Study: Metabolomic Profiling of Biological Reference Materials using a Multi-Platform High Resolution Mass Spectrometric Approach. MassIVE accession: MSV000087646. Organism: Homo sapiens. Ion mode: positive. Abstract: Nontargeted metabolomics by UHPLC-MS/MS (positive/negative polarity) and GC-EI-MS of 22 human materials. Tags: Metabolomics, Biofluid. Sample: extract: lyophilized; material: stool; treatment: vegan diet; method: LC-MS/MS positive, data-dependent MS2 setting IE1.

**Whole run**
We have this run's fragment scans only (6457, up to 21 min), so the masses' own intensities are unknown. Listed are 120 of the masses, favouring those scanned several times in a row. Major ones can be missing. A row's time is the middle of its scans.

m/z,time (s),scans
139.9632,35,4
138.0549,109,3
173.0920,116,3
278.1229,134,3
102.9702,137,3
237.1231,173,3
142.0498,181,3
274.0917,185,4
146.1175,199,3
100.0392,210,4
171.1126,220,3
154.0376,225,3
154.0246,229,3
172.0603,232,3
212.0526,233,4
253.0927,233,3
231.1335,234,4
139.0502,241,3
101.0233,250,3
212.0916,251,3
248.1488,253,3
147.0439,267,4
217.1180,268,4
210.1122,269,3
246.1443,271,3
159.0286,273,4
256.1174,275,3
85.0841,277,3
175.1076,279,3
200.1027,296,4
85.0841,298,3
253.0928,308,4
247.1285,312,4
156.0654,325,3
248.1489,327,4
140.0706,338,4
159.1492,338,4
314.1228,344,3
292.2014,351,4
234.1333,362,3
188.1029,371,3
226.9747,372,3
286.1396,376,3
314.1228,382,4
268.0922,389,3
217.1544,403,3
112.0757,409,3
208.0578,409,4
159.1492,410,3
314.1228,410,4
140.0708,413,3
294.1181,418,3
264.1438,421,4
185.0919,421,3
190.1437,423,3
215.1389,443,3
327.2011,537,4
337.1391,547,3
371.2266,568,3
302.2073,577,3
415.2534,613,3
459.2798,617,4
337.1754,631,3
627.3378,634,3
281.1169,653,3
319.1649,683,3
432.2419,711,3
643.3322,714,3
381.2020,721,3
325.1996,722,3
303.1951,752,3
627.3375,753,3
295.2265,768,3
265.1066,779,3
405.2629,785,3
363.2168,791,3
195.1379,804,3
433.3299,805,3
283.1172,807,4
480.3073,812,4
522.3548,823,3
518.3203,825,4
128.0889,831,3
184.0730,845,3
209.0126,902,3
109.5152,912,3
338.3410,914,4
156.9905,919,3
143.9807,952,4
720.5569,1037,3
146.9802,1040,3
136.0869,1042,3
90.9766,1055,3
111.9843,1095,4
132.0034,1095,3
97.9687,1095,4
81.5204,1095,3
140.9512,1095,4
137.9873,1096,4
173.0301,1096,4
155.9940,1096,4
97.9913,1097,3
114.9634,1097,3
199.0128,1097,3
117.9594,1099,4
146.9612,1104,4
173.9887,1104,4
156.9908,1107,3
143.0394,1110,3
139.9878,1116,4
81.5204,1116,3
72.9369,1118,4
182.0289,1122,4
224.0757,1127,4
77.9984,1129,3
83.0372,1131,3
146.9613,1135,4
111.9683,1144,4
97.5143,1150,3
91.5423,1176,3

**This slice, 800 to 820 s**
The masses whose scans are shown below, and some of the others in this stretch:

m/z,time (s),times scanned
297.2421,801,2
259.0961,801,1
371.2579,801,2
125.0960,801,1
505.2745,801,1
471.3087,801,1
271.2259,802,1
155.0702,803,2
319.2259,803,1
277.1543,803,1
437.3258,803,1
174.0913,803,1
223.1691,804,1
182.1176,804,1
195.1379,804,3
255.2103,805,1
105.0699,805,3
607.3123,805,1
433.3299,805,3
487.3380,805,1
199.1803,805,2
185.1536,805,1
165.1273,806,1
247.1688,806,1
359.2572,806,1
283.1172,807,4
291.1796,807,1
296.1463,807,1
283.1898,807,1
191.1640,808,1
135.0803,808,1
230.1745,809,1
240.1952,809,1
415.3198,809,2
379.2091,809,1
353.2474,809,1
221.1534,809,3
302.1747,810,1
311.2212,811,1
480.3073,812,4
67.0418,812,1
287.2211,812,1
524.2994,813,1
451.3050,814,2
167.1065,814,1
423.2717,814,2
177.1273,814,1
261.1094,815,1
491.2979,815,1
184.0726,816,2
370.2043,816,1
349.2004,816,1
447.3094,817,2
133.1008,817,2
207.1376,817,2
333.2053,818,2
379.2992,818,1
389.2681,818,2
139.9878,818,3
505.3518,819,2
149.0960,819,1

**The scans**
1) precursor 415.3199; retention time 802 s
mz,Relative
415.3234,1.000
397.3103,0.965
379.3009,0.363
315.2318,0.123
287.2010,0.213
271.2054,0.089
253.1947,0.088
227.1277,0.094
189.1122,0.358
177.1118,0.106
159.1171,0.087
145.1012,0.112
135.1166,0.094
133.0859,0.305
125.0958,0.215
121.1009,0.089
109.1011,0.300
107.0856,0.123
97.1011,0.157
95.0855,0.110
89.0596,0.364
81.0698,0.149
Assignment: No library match. No confident formula. Precursor loses H2O to 397.3103. Small ions: 159.1171 C12H15+, 145.1012 C11H13+, 135.1166 C10H15+, 133.0859 C6H13O3+, 125.0958 C8H13O+, 121.1009 C9H13+, 109.1011 C8H13+, 107.0856 C8H11+, 97.1011 C7H13+, 95.0855 C7H11+, 89.0596 C4H9O2+, 81.0698 C6H9+.

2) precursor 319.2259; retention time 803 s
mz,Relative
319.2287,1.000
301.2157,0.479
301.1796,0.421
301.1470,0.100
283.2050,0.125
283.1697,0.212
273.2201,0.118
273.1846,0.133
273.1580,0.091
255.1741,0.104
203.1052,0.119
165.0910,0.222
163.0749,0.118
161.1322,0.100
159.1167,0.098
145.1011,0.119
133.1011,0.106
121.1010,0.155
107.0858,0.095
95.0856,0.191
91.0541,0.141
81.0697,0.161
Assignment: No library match. No confident formula. Precursor loses H2O to 301.2157, 2 H2O to 283.2050, CH2O2 to 273.2201, C2H6O to 273.1846. Small ions: 161.1322 C12H17+, 159.1167 C12H15+, 145.1011 C11H13+, 133.1011 C10H13+, 121.1010 C9H13+, 107.0858 C8H11+, 95.0856 C7H11+, 91.0541 C7H7+, 81.0697 C6H9+.

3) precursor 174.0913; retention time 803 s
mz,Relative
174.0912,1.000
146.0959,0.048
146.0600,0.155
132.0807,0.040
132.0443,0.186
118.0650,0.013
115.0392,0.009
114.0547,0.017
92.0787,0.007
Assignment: Ion formula C11H12NO+; adduct and structure open.
Peak assignments: 174.0912 = C11H12NO+ precursor; 146.0959 = C10H12N+ (loss of CO); 146.0600 = C9H8NO+ (loss of C2H4); 132.0807 = C9H10N+ (loss of C2H2O); 132.0443 = C8H6NO+ (loss of C3H6); 118.0650 = C8H8N+ (loss of C3H4O)
Candidates for C11H13NO2 [M+H-H2O]+, with the chance of each: 3-hydroxy-3-propyl-1H-indol-2-one, CCCC1(O)C(=O)Nc2ccccc21, p=0.08; 3-(2-hydroxypropyl)-1H-indol-5-ol, CC(O)Cc1c[nH]c2ccc(O)cc12, p=0.04; none of these, p=0.88

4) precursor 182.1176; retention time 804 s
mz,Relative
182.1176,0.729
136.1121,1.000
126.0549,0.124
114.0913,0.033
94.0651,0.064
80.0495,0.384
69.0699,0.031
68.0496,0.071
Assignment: Likely formula C10H15NO2 ([M+H]+, ion C10H16NO2+). Likely class: Carboxylic acids and derivatives.
Peak assignments: 182.1176 = C10H16NO2+ precursor; 136.1121 = C9H14N+ (loss of CH2O2); 126.0549 = C6H8NO2+ (loss of C4H8); 94.0651 = C6H8N+ (loss of C4H8O2); 80.0495 = C5H6N+; 68.0496 = C4H6N+
Candidates for C10H15NO2 [M+H]+, with the chance of each: 4-methyl-2-(1h-pyrrol-1-yl)pentanoic acid, CC(C)CC(C(=O)O)n1cccc1, p=0.24; 3-methyl-2-pyrrol-1-ylpentanoic acid, CCC(C)C(C(=O)O)n1cccc1, p=0.06; none of these, p=0.70

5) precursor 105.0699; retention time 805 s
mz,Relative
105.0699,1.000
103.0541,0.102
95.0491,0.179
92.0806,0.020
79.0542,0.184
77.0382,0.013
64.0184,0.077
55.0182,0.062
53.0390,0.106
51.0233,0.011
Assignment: Ion formula C8H9+; adduct and structure open.

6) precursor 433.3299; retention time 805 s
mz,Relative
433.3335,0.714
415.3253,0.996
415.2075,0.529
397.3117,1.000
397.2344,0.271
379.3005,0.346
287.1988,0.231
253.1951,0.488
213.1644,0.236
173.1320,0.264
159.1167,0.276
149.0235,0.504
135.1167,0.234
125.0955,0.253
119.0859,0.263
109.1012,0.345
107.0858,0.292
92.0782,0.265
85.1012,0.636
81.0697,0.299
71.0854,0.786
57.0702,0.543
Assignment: Ion formula C27H45O4+; adduct and structure open.
Peak assignments: 433.3335 = C27H45O4+ precursor; 379.3005 = C27H39O+ (loss of 3 H2O); 213.1644 = C16H21+; 173.1320 = C13H17+; 159.1167 = C12H15+; 149.0235 = C8H5O3+; 135.1167 = C10H15+; 125.0955 = C8H13O+; 119.0859 = C9H11+; 109.1012 = C8H13+; 107.0858 = C8H11+; 85.1012 = C6H13+; 81.0697 = C6H9+; 71.0854 = C5H11+; 57.0702 = C4H9+

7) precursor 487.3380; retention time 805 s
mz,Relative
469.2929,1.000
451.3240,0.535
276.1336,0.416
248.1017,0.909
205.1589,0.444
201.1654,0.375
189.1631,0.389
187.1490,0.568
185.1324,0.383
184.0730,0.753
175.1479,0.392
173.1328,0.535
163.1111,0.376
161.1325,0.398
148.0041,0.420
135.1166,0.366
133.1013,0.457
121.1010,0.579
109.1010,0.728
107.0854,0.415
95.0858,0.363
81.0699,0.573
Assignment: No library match. No confident formula. Small ions: 173.1328 C13H17+, 161.1325 C12H17+, 135.1166 C10H15+, 133.1013 C10H13+, 121.1010 C9H13+, 109.1010 C8H13+, 107.0854 C8H11+, 95.0858 C7H11+, 81.0699 C6H9+.

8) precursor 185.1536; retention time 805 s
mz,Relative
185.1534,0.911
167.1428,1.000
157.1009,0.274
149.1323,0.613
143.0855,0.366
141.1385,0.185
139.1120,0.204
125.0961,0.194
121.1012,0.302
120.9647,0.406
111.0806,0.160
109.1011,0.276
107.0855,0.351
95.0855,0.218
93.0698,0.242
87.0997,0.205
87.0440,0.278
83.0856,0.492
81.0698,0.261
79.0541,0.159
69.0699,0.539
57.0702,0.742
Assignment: Likely formula C11H20O2 ([M+H]+, ion C11H21O2+).
Peak assignments: 185.1534 = C11H21O2+ precursor; 167.1428 = C11H19O+ (loss of H2O); 149.1323 = C11H17+ (loss of 2 H2O); 139.1120 = C9H15O+ (loss of C2H6O); 125.0961 = C8H13O+ (loss of C3H8O); 121.1012 = C9H13+; 111.0806 = C7H11O+ (loss of C4H10O); 109.1011 = C8H13+ (loss of C3H8O2); 107.0855 = C8H11+; 95.0855 = C7H11+ (loss of C4H10O2); 93.0698 = C7H9+; 87.0440 = C4H7O2+ (loss of C7H14); 83.0856 = C6H11+; 81.0698 = C6H9+; 79.0541 = C6H7+; 69.0699 = C5H9+; 57.0702 = C4H9+

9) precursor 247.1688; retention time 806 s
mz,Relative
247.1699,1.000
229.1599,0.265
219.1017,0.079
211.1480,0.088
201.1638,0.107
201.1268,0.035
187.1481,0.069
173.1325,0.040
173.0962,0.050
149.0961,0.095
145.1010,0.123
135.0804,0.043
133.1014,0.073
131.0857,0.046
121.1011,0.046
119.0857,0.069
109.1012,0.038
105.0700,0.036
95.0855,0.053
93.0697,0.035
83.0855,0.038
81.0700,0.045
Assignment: Ion formula C16H23O2+; adduct and structure open.
Peak assignments: 247.1699 = C16H23O2+ precursor; 211.1480 = C16H19+ (loss of 2 H2O); 201.1638 = C15H21+ (loss of CH2O2); 201.1268 = C14H17O+ (loss of C2H6O); 187.1481 = C14H19+ (loss of C2H4O2); 173.1325 = C13H17+ (loss of C3H6O2); 173.0962 = C12H13O+ (loss of C4H10O); 149.0961 = C10H13O+ (loss of C6H10O); 145.1010 = C11H13+; 135.0804 = C9H11O+; 133.1014 = C10H13+; 131.0857 = C10H11+; 121.1011 = C9H13+; 119.0857 = C9H11+; 109.1012 = C8H13+; 105.0700 = C8H9+; 95.0855 = C7H11+; 93.0697 = C7H9+; 83.0855 = C6H11+; 81.0700 = C6H9+

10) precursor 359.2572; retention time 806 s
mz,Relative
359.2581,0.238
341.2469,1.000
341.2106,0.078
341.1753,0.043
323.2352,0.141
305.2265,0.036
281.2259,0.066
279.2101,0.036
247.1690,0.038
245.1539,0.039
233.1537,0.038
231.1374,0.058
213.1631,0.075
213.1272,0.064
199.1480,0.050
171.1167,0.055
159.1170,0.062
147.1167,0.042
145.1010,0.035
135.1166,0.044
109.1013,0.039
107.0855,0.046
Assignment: Ion formula C23H35O3+; adduct and structure open. Likely class: Steroids and steroid derivatives.
Peak assignments: 359.2581 = C23H35O3+ precursor; 341.2469 = C23H33O2+ (loss of H2O); 281.2259 = C21H29+ (loss of C2H6O3); 231.1374 = C15H19O2+; 213.1631 = C16H21+; 213.1272 = C15H17O+; 199.1480 = C15H19+; 171.1167 = C13H15+; 159.1170 = C12H15+; 147.1167 = C11H15+; 135.1166 = C10H15+; 107.0855 = C8H11+

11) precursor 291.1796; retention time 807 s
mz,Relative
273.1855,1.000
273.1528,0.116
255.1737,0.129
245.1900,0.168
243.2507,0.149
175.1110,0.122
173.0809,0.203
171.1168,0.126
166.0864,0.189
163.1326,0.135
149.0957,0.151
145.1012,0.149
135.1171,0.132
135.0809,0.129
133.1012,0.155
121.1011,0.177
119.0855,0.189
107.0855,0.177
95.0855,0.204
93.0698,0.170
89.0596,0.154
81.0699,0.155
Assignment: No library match. No confident formula. Small ions: 173.0809 C8H13O4+, 171.1168 C13H15+, 166.0864 C9H12NO2+, 163.1326 C8H19O3+, 145.1012 C11H13+, 135.1171 C10H15+, 135.0809 C9H11O+, 133.1012 C10H13+, 119.0855 C9H11+, 107.0855 C8H11+, 95.0855 C7H11+, 93.0698 C7H9+, 89.0596 C4H9O2+, 81.0699 C6H9+.

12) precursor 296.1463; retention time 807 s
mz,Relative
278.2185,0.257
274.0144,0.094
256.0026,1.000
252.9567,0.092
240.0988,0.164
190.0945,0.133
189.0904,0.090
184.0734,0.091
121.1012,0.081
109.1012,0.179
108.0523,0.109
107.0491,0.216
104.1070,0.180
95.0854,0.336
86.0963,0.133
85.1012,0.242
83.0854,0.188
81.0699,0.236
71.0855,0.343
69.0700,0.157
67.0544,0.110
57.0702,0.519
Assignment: Best ion formula, uncertain: C13H23NNaO5+. This ion alone may not settle the call.
Peak assignments: 189.0904 = C12H13O2+; 121.1012 = C9H13+; 109.1012 = C8H13+; 107.0491 = C7H7O+; 104.1070 = C5H14NO+; 95.0854 = C7H11+; 86.0963 = C5H12N+; 85.1012 = C6H13+; 83.0854 = C6H11+; 81.0699 = C6H9+; 71.0855 = C5H11+; 69.0700 = C5H9+; 67.0544 = C5H7+; 57.0702 = C4H9+

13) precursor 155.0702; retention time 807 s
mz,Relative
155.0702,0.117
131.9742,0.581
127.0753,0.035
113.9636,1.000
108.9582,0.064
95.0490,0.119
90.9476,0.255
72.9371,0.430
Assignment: Ion formula C8H11O3+; adduct and structure open. Some main peaks are unassigned, so the spectrum may be mixed.

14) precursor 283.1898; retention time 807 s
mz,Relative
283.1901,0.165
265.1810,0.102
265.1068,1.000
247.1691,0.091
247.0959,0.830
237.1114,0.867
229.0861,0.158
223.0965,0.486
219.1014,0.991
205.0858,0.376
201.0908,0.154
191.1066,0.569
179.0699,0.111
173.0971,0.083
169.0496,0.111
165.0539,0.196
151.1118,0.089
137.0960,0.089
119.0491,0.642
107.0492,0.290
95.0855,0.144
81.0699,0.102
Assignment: Ion formula C16H27O4+; adduct and structure open. This ion alone may not settle the call. Some main peaks are unassigned, so the spectrum may be mixed.

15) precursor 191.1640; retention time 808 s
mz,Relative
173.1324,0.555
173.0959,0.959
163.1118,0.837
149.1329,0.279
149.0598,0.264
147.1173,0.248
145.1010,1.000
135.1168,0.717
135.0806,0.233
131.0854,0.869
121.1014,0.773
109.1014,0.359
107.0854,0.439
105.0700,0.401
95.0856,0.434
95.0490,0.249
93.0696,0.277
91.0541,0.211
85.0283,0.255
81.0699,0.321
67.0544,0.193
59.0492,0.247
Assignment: Best ion formula, uncertain: C10H23O3+. This spectrum alone may not be enough to confirm it.

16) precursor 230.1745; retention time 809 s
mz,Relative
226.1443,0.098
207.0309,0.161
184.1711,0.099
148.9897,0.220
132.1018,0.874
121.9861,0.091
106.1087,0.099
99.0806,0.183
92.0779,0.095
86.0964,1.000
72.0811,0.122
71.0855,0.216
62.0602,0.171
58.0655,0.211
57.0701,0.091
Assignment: Likely formula C12H23NO3 ([M+H]+, ion C12H24NO3+). Likely class: Carboxylic acids and derivatives.
Peak assignments: 132.1018 = C6H14NO2+ (loss of C6H10O); 99.0806 = C6H11O+; 86.0964 = C5H12N+; 72.0811 = C4H10N+; 71.0855 = C5H11+; 62.0602 = C2H8NO+; 58.0655 = C3H8N+; 57.0701 = C4H9+

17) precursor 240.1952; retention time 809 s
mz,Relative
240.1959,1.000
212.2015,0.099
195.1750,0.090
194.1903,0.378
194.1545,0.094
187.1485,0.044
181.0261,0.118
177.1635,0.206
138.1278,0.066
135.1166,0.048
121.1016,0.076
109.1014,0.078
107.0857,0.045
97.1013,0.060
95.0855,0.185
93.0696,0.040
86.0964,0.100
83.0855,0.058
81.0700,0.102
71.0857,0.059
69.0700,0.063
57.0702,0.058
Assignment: Ion formula C14H26NO2+; adduct and structure open.
Peak assignments: 240.1959 = C14H26NO2+ precursor; 212.2015 = C13H26NO+ (loss of CO); 195.1750 = C13H23O+ (loss of CH3NO); 194.1903 = C13H24N+ (loss of CH2O2); 194.1545 = C12H20NO+ (loss of C2H6O); 187.1485 = C14H19+ (loss of 2 H2O + NH3); 177.1635 = C13H21+ (loss of CH5NO2); 138.1278 = C9H16N+; 135.1166 = C10H15+; 121.1016 = C9H13+; 109.1014 = C8H13+; 107.0857 = C8H11+; 97.1013 = C7H13+; 95.0855 = C7H11+; 93.0696 = C7H9+; 86.0964 = C5H12N+; 83.0855 = C6H11+; 81.0700 = C6H9+; 71.0857 = C5H11+; 69.0700 = C5H9+; 57.0702 = C4H9+
Candidates, with the chance of each: 14-amino-14-oxotetradecanoic acid, NC(=O)CCCCCCCCCCCCC(=O)O as [M+H-H2O]+ (in silico), p=0.11; azacyclopentadecane-2,15-dione, O=C1CCCCCCCCCCCCC(=O)N1 as [M+H]+, p=0.09; 13-cyanotridecanoic acid, N#CCCCCCCCCCCCCC(=O)O as [M+H]+, p=0.05; none of these, p=0.75

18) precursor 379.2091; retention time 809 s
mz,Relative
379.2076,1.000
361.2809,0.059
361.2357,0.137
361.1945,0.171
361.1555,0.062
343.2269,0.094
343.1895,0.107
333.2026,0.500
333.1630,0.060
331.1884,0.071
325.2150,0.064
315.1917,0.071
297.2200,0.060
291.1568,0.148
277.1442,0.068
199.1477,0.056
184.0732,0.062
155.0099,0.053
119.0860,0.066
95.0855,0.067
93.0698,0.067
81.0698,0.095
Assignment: Ion formula C19H32NaO6+; adduct and structure open.
Peak assignments: 379.2076 = C19H32NaO6+ precursor; 333.2026 = C18H30NaO4+ (loss of CH2O2); 331.1884 = C18H28NaO4+ (loss of CH4O2); 291.1568 = C15H24NaO4+ (loss of C4H8O2); 277.1442 = C16H21O4+; 199.1477 = C15H19+; 119.0860 = C9H11+; 95.0855 = C7H11+; 93.0698 = C7H9+; 81.0698 = C6H9+

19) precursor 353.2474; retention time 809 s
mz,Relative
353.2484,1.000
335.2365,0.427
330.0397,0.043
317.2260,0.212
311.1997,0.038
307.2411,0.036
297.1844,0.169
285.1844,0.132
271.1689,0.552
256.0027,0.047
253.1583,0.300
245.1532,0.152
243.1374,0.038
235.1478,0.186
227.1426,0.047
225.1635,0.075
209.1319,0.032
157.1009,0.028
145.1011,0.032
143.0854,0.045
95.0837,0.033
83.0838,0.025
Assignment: Ion formula C24H33O2+; adduct and structure open. Likely class: Steroids and steroid derivatives.
Peak assignments: 353.2484 = C24H33O2+ precursor; 335.2365 = C24H31O+ (loss of H2O); 317.2260 = C24H29+ (loss of 2 H2O); 311.1997 = C21H27O2+ (loss of C3H6); 307.2411 = C23H31+ (loss of CH2O2); 297.1844 = C20H25O2+ (loss of C4H8); 285.1844 = C19H25O2+ (loss of C5H8); 271.1689 = C18H23O2+ (loss of C6H10); 253.1583 = C18H21O+; 245.1532 = C16H21O2+; 243.1374 = C16H19O2+; 235.1478 = C18H19+; 227.1426 = C16H19O+; 225.1635 = C17H21+; 209.1319 = C16H17+; 157.1009 = C12H13+; 145.1011 = C11H13+; 143.0854 = C11H11+

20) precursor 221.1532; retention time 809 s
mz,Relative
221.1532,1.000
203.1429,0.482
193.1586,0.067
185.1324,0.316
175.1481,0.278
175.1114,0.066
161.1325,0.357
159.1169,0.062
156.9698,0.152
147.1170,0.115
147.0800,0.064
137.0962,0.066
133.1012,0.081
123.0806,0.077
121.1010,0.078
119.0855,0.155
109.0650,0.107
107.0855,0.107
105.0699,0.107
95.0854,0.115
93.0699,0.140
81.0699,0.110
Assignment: Ion formula C14H21O2+; adduct and structure open.
Peak assignments: 221.1532 = C14H21O2+ precursor; 203.1429 = C14H19O+ (loss of H2O); 193.1586 = C13H21O+ (loss of CO); 185.1324 = C14H17+ (loss of 2 H2O); 175.1481 = C13H19+ (loss of CH2O2); 175.1114 = C12H15O+ (loss of C2H6O); 161.1325 = C12H17+ (loss of C2H4O2); 159.1169 = C12H15+ (loss of C2H6O2); 147.1170 = C11H15+ (loss of C3H6O2); 147.0800 = C10H11O+ (loss of C4H10O); 137.0962 = C9H13O+ (loss of C5H8O); 133.1012 = C10H13+ (loss of C4H8O2); 123.0806 = C8H11O+ (loss of C6H10O); 121.1010 = C9H13+; 119.0855 = C9H11+; 109.0650 = C7H9O+; 107.0855 = C8H11+; 105.0699 = C8H9+; 95.0854 = C7H11+; 93.0699 = C7H9+; 81.0699 = C6H9+

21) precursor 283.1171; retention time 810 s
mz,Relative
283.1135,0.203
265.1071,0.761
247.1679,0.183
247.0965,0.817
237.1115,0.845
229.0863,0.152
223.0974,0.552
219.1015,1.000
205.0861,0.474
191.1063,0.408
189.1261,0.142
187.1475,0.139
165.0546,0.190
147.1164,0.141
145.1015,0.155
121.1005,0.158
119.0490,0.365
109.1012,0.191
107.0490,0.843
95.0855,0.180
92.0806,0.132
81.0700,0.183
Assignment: Likely formula C14H18O6 ([M+H]+, ion C14H19O6+).
Peak assignments: 265.1071 = C14H17O5+ (loss of H2O); 247.0965 = C14H15O4+ (loss of 2 H2O); 237.1115 = C13H17O4+ (loss of CH2O2); 229.0863 = C14H13O3+ (loss of 3 H2O); 223.0974 = C12H15O4+ (loss of C2H4O2); 219.1015 = C13H15O3+ (loss of CH2O2 + H2O); 205.0861 = C12H13O3+ (loss of C2H6O3); 191.1063 = C12H15O2+ (loss of C2H4O4); 165.0546 = C9H9O3+; 147.1164 = C11H15+; 145.1015 = C11H13+; 121.1005 = C9H13+; 119.0490 = C8H7O+; 109.1012 = C8H13+; 107.0490 = C7H7O+; 95.0855 = C7H11+; 81.0700 = C6H9+

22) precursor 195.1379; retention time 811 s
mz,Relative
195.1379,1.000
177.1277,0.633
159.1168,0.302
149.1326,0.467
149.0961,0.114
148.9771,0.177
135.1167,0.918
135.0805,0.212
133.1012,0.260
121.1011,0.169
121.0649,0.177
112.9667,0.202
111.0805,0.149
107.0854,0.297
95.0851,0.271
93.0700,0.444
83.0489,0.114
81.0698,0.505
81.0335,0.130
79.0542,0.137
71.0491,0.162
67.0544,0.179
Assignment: Ion formula C12H19O2+; adduct and structure open. Likely class: Lactones.
Peak assignments: 195.1379 = C12H19O2+ precursor; 177.1277 = C12H17O+ (loss of H2O); 159.1168 = C12H15+ (loss of 2 H2O); 149.1326 = C11H17+ (loss of CH2O2); 149.0961 = C10H13O+ (loss of C2H6O); 135.1167 = C10H15+ (loss of C2H4O2); 135.0805 = C9H11O+ (loss of C3H8O); 133.1012 = C10H13+ (loss of C2H6O2); 121.1011 = C9H13+ (loss of C3H6O2); 121.0649 = C8H9O+ (loss of C4H10O); 111.0805 = C7H11O+ (loss of C5H8O); 107.0854 = C8H11+ (loss of C4H8O2); 95.0851 = C7H11+; 93.0700 = C7H9+; 83.0489 = C5H7O+; 81.0698 = C6H9+; 81.0335 = C5H5O+; 79.0542 = C6H7+; 71.0491 = C4H7O+; 67.0544 = C5H7+

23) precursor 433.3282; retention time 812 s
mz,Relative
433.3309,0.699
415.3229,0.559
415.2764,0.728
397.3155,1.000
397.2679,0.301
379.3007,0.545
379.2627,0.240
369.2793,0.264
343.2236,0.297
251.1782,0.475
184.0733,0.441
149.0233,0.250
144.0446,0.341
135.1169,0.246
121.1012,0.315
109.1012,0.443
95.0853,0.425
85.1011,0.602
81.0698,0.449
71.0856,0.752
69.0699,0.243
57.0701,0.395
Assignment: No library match. No confident formula. Small ions: 135.1169 C10H15+, 121.1012 C9H13+, 109.1012 C8H13+, 95.0853 C7H11+, 85.1011 C6H13+, 81.0698 C6H9+, 71.0856 C5H11+, 69.0699 C5H9+, 57.0701 C4H9+.

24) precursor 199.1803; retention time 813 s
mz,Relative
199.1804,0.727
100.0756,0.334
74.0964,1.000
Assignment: Likely formula C11H22N2O ([M+H]+, ion C11H23N2O+). Likely class: Organic carbonic acids and derivatives.
Peak assignments: 199.1804 = C11H23N2O+ precursor; 100.0756 = C5H10NO+ (loss of C6H13N); 74.0964 = C4H12N+
Candidates for C11H22N2O [M+H]+, with the chance of each: 3-cyclohexyl-1,1-diethylurea, CCN(CC)C(=O)NC1CCCCC1, p=0.20; none of these, p=0.80

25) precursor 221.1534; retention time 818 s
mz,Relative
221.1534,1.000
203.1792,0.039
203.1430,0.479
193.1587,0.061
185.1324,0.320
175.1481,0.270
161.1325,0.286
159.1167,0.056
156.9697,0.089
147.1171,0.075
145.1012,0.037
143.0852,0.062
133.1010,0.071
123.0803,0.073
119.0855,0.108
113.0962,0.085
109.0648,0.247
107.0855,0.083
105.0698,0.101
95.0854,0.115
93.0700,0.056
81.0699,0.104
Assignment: Ion formula C14H21O2+; adduct and structure open.
Peak assignments: 221.1534 = C14H21O2+ precursor; 203.1430 = C14H19O+ (loss of H2O); 193.1587 = C13H21O+ (loss of CO); 185.1324 = C14H17+ (loss of 2 H2O); 175.1481 = C13H19+ (loss of CH2O2); 161.1325 = C12H17+ (loss of C2H4O2); 159.1167 = C12H15+ (loss of C2H6O2); 147.1171 = C11H15+ (loss of C3H6O2); 145.1012 = C11H13+ (loss of C3H8O2); 143.0852 = C11H11+; 133.1010 = C10H13+ (loss of C4H8O2); 123.0803 = C8H11O+ (loss of C6H10O); 119.0855 = C9H11+; 113.0962 = C7H13O+; 109.0648 = C7H9O+; 107.0855 = C8H11+; 105.0698 = C8H9+; 95.0854 = C7H11+; 93.0700 = C7H9+; 81.0699 = C6H9+

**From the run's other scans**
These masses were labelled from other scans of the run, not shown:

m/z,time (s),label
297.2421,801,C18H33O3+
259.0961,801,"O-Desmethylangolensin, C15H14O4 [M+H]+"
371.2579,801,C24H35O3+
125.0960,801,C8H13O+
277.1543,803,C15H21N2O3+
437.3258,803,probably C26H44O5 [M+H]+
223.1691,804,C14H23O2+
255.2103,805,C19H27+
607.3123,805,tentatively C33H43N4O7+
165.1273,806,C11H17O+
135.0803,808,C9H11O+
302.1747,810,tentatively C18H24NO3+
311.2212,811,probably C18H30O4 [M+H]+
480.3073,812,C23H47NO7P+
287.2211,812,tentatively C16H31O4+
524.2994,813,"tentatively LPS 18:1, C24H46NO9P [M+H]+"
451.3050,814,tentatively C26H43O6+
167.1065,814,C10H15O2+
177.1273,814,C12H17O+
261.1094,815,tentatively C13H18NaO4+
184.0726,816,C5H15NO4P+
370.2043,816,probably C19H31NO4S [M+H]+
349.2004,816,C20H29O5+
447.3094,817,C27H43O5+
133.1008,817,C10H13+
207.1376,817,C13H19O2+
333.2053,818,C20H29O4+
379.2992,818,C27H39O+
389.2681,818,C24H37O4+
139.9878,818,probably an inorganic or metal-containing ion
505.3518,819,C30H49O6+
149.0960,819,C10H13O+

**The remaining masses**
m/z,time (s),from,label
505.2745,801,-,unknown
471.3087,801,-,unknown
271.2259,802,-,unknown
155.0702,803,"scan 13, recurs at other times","probably C8H11O3+ (the spectrum may be mixed) (perhaps background, or a peak's tail)"
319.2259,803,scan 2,unknown
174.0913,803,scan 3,C11H12NO+
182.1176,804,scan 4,probably C10H15NO2 [M+H]+
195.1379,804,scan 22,C12H19O2+
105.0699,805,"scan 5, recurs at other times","probably C8H9+ (perhaps background, or a peak's tail)"
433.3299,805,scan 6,C27H45O4+
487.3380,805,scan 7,unknown
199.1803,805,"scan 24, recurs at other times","probably C11H22N2O [M+H]+ (perhaps background, or a peak's tail)"
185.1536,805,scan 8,probably C11H20O2 [M+H]+
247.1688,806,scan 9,C16H23O2+
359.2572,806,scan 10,C23H35O3+
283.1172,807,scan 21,probably C14H18O6 [M+H]+
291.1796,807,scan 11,unknown
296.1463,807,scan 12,tentatively C13H23NNaO5+
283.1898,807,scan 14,probably C16H27O4+ (the spectrum may be mixed)
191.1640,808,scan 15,tentatively C10H23O3+
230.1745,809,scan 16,probably C12H23NO3 [M+H]+
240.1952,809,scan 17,C14H26NO2+
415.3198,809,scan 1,unknown
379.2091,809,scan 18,C19H32NaO6+
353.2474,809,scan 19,C24H33O2+
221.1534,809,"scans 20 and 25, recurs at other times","C14H21O2+ (perhaps background, or a peak's tail)"
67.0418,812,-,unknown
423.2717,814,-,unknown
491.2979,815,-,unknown